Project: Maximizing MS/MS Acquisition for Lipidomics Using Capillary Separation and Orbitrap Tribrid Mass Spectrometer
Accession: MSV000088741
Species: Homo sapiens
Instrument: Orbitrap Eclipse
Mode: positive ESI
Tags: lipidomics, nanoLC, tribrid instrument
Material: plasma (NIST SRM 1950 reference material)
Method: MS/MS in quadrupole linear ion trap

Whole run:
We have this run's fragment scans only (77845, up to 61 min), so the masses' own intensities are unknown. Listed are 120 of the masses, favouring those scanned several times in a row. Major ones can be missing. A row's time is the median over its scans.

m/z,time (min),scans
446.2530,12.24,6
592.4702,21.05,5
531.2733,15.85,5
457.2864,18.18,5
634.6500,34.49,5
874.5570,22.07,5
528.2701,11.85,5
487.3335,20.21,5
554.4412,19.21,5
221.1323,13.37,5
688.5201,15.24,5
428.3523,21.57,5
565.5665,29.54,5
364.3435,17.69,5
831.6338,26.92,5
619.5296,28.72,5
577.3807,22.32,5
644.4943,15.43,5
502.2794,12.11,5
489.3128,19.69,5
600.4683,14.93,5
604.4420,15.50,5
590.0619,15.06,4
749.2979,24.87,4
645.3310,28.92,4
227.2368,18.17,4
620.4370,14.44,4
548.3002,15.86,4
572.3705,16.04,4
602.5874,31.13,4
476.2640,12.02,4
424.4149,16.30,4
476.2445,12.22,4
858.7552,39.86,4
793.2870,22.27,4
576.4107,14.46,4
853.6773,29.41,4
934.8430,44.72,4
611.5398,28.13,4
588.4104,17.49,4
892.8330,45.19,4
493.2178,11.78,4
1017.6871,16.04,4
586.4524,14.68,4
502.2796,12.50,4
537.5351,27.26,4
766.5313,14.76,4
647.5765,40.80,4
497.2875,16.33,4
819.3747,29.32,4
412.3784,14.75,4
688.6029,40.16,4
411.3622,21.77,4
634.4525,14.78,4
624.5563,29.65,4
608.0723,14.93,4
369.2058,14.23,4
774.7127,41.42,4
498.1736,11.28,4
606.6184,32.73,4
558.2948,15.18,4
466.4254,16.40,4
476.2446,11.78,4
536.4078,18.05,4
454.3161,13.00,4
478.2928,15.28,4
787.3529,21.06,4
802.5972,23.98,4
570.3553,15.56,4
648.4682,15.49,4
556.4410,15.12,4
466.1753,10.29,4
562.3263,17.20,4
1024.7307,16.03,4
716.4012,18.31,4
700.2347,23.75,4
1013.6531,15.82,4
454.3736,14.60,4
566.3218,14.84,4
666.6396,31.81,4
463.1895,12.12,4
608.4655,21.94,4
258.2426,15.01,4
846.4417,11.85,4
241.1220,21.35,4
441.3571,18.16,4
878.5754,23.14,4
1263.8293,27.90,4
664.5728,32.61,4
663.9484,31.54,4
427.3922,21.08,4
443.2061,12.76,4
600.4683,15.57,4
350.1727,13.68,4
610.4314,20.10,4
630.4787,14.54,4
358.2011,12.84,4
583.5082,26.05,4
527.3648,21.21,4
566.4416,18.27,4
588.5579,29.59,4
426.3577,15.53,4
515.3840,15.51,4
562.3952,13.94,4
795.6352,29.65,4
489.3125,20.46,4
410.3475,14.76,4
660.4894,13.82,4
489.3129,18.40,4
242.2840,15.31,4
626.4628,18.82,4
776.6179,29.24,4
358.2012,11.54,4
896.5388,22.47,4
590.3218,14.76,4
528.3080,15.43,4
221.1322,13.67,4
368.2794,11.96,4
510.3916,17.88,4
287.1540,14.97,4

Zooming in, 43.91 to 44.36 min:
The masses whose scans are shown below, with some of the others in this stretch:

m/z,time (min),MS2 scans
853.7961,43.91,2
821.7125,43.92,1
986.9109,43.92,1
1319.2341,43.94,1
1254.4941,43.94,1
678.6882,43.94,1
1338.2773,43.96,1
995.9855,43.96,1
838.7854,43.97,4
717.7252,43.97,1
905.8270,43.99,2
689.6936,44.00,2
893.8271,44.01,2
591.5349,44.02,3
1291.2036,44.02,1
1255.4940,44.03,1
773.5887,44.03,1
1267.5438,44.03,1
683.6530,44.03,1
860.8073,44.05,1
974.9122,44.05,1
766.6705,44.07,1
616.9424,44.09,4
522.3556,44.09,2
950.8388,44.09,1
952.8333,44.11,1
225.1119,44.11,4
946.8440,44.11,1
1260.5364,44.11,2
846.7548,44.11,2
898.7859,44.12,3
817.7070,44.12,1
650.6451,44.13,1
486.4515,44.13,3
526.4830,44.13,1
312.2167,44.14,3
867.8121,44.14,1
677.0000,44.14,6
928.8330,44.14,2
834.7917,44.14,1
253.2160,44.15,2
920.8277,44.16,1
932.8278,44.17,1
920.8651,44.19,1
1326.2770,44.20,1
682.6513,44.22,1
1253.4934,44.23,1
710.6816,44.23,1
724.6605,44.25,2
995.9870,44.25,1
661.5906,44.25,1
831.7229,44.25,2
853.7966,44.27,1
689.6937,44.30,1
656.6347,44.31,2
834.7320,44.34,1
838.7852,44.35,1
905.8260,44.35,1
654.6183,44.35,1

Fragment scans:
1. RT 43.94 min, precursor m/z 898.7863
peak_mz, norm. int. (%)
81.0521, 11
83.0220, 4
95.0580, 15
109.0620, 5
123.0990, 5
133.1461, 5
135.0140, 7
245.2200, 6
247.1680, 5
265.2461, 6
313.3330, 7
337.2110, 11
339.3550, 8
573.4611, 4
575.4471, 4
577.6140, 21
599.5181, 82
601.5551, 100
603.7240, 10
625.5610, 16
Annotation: Ion formula C57H104NO6+; adduct and structure open. Likely class: Glycerolipids.
Peaks: 247.1680 = C16H23O2+; 601.5551 = C40H73O3+

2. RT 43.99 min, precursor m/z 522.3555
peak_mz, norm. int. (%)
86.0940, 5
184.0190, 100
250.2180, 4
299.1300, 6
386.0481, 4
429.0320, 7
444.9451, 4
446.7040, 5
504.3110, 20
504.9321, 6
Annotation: Best ion formula, uncertain: C26H53NO7P+. This scan alone may not settle the call. Some main peaks are unassigned, so the spectrum may be mixed.

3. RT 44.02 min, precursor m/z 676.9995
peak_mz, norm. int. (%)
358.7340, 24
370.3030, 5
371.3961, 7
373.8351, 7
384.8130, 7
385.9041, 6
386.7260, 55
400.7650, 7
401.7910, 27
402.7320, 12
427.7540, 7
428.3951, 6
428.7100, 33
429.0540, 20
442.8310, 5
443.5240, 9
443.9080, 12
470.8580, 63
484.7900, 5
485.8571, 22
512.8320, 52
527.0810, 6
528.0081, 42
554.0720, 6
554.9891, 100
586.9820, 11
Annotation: Reads as inorganic or metal-containing ion.

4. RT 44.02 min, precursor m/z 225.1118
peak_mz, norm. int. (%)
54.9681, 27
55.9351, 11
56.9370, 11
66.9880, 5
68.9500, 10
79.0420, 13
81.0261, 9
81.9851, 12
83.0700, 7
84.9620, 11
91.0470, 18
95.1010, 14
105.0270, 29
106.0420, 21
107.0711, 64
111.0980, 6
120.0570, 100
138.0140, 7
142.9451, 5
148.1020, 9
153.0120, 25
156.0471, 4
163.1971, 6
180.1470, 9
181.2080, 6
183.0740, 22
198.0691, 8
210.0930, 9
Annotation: Ion formula C12H17O4+; adduct and structure open. This scan alone may not settle the call. Some main peaks are unassigned, so the spectrum may be mixed.

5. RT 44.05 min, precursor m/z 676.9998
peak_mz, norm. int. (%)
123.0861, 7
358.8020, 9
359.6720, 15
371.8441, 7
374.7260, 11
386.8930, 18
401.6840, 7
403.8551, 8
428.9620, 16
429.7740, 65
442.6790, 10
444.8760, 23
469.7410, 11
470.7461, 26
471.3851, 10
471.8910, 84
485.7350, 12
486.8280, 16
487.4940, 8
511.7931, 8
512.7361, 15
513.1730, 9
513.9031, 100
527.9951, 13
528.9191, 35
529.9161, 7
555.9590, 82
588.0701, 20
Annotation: Reads as inorganic or metal-containing ion.

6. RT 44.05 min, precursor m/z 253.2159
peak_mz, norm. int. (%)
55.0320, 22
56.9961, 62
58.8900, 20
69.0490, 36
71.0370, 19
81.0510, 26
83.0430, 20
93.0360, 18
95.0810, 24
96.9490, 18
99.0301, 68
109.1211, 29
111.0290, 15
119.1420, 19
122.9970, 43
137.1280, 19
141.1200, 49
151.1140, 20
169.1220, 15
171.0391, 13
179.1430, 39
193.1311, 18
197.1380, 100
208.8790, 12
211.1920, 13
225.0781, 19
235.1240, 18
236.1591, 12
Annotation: Formula: undetermined. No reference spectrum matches.

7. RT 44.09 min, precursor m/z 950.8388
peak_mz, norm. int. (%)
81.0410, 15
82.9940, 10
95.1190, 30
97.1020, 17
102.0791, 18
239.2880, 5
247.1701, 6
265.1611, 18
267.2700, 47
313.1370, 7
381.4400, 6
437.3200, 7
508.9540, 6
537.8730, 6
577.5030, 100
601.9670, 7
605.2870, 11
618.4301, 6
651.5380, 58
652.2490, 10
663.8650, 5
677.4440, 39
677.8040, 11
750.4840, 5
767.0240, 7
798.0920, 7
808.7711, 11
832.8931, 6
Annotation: Best ion formula, uncertain: C58H112NO8+.

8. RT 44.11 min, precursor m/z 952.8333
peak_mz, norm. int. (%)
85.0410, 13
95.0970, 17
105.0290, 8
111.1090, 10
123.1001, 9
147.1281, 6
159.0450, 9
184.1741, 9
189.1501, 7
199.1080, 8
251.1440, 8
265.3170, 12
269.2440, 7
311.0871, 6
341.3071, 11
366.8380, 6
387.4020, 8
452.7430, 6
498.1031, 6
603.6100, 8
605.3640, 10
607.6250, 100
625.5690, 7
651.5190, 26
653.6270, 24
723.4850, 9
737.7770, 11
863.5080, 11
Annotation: Ion formula C61H110NO6+; adduct and structure open. Likely class: Glycerolipids.
Peaks: 341.3071 = C24H39N+•; 651.5190 = C42H69NO4+•; 737.7770 = C52H99N+•

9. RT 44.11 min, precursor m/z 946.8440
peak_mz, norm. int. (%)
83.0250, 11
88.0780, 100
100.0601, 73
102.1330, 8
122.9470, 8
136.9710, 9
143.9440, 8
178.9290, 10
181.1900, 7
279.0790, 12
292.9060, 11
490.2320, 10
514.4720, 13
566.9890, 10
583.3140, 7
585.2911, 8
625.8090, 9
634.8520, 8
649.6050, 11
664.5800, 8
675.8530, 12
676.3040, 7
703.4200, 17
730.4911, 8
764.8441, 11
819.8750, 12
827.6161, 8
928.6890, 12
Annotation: Best ion formula, uncertain: C59H112NO7+. This ion alone may not settle the call. Some main peaks are unassigned, so the spectrum may be mixed.

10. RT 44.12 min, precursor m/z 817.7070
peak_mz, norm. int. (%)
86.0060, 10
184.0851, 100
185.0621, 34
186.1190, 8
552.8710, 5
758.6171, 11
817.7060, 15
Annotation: Tentatively the lipid SM 42:1;O2 (C47H95N2O6P, [M+H]+). The selected precursor is its M+2 isotope peak.

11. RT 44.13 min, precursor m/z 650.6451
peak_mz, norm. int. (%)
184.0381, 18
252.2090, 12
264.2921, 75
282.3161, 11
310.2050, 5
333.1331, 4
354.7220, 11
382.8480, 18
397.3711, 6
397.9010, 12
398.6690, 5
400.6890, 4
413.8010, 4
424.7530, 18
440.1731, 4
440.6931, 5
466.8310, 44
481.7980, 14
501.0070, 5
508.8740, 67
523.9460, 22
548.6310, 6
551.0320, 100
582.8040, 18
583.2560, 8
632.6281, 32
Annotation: Best ion formula, uncertain: C42H84NO3+. Some main peaks are unassigned, so the spectrum may be mixed.

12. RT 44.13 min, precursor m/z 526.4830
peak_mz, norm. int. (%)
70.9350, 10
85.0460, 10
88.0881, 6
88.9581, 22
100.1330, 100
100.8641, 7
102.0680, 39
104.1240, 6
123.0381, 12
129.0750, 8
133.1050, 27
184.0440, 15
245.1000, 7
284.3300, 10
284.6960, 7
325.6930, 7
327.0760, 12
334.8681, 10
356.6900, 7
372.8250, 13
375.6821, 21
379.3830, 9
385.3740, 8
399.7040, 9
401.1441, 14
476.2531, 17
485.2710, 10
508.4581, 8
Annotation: Best ion formula, uncertain: C32H64NO4+. This scan alone may not settle the call.

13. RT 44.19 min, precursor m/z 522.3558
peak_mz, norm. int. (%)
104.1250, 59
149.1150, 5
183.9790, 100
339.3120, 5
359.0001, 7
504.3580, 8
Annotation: Best ion formula, uncertain: C26H53NO7P+.

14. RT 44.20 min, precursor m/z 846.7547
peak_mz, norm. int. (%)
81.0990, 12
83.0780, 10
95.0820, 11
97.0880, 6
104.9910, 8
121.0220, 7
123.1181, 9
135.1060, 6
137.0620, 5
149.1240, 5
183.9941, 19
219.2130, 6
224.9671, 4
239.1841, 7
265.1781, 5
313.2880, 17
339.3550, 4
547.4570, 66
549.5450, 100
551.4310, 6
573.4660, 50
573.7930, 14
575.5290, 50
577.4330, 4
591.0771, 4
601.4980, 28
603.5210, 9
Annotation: Best ion formula, uncertain: C53H100NO6+.

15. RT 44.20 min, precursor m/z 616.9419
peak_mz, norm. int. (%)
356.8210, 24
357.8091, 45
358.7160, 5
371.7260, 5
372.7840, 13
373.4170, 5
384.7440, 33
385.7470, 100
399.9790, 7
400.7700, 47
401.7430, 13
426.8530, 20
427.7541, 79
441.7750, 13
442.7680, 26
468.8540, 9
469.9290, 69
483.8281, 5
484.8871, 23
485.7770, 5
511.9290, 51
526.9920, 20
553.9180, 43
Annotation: Reads as inorganic or metal-containing ion.

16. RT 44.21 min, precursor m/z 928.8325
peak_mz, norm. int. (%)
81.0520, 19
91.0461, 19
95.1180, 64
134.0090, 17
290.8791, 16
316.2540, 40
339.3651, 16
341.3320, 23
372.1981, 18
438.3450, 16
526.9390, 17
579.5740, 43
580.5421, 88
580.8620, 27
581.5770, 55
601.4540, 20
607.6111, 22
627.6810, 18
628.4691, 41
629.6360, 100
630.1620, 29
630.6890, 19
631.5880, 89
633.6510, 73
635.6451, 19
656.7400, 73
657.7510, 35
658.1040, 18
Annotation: Ion formula C59H110NO6+; adduct and structure open.

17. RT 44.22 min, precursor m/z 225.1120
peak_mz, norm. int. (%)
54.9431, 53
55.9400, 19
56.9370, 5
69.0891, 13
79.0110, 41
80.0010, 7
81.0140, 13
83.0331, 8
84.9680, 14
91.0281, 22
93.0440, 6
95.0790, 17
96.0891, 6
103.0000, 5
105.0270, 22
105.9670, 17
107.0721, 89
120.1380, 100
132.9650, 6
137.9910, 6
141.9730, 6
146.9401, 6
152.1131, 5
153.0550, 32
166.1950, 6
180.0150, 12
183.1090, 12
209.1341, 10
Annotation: Ion formula C12H17O4+; adduct and structure open. This scan alone may not settle the call. Some main peaks are unassigned, so the spectrum may be mixed.

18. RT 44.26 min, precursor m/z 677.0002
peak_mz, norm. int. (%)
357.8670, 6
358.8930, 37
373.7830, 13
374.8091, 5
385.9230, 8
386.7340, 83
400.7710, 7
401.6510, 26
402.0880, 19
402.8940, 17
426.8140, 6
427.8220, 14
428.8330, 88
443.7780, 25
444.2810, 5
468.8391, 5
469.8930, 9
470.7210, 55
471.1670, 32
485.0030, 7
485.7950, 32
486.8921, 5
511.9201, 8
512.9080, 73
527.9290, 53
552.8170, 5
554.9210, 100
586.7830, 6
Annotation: Reads as inorganic or metal-containing ion.

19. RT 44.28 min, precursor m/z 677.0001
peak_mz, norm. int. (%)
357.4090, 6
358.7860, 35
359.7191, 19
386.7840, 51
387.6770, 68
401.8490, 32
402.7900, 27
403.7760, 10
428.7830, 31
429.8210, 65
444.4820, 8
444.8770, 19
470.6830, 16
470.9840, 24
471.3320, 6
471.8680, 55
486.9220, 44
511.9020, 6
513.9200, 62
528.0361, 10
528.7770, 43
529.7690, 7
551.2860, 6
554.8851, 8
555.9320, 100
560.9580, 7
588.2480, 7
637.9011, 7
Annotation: Reads as inorganic or metal-containing ion.

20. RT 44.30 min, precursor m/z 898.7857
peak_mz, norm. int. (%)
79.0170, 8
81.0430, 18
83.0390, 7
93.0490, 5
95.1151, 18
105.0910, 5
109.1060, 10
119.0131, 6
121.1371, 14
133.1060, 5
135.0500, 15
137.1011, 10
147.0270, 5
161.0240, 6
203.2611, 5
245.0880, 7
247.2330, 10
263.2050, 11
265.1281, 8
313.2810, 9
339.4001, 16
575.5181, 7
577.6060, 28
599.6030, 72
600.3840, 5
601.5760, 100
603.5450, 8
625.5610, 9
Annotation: Best ion formula, uncertain: C57H104NO6+.

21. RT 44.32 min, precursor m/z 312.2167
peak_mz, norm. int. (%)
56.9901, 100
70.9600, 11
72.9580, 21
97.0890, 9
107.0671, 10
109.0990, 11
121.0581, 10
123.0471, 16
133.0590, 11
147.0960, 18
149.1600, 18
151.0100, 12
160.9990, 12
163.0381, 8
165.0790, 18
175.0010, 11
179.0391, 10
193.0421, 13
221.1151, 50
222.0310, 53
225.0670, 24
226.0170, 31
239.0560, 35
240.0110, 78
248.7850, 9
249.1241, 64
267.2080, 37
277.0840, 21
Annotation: Best ion formula, uncertain: C17H30NO4+. Some main peaks are unassigned, so the spectrum may be mixed.

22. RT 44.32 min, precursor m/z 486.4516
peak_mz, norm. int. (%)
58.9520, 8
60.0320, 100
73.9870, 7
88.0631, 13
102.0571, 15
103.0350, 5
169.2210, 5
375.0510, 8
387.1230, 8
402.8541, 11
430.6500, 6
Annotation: Best ion formula, uncertain: C29H60NO4+. Some main peaks are unassigned, so the spectrum may be mixed.

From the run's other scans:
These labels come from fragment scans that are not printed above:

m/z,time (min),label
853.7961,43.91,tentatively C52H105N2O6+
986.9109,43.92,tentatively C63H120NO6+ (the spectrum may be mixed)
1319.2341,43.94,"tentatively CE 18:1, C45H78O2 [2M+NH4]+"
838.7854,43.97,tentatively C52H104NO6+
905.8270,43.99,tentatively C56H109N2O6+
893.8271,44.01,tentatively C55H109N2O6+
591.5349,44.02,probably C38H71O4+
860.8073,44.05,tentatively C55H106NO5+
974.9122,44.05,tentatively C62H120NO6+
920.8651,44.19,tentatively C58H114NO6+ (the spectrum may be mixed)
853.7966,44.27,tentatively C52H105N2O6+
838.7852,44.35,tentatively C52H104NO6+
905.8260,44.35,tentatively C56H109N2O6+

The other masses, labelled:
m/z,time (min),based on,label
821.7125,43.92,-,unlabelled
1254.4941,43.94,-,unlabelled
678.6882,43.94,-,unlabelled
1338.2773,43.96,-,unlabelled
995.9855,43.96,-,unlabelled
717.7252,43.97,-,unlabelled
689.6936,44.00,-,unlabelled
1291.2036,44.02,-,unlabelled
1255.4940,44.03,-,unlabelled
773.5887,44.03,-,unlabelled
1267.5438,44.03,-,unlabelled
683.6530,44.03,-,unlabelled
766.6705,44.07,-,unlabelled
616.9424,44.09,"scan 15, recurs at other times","probably an inorganic or metal-containing ion (perhaps background, or a peak's tail)"
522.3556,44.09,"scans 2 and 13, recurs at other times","tentatively C26H53NO7P+ (the spectrum may be mixed) (perhaps background, or a peak's tail)"
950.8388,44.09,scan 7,tentatively C58H112NO8+
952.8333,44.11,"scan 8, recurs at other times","C61H110NO6+ (perhaps background, or a peak's tail)"
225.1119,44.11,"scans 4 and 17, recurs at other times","probably C12H17O4+ (the spectrum may be mixed) (perhaps background, or a peak's tail)"
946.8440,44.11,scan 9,tentatively C59H112NO7+ (the spectrum may be mixed)
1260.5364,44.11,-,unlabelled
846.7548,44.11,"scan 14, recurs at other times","tentatively C53H100NO6+ (perhaps background, or a peak's tail)"
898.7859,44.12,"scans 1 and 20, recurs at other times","C57H104NO6+ (perhaps background, or a peak's tail)"
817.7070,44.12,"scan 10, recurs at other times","perhaps an isotope peak of C47H96N2O6P+ (perhaps background, or a peak's tail)"
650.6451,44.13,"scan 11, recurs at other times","tentatively C42H84NO3+ (the spectrum may be mixed) (perhaps background, or a peak's tail)"
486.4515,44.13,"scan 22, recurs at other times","tentatively C29H60NO4+ (the spectrum may be mixed) (perhaps background, or a peak's tail)"
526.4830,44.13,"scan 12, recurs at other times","tentatively C32H64NO4+ (perhaps background, or a peak's tail)"
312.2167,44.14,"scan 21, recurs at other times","tentatively C17H30NO4+ (the spectrum may be mixed) (perhaps background, or a peak's tail)"
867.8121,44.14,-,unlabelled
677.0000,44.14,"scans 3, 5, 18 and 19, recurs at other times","probably an inorganic or metal-containing ion (perhaps background, or a peak's tail)"
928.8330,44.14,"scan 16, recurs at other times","probably C59H110NO6+ (perhaps background, or a peak's tail)"
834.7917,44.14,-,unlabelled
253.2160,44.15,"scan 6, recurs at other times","unlabelled (perhaps background, or a peak's tail)"
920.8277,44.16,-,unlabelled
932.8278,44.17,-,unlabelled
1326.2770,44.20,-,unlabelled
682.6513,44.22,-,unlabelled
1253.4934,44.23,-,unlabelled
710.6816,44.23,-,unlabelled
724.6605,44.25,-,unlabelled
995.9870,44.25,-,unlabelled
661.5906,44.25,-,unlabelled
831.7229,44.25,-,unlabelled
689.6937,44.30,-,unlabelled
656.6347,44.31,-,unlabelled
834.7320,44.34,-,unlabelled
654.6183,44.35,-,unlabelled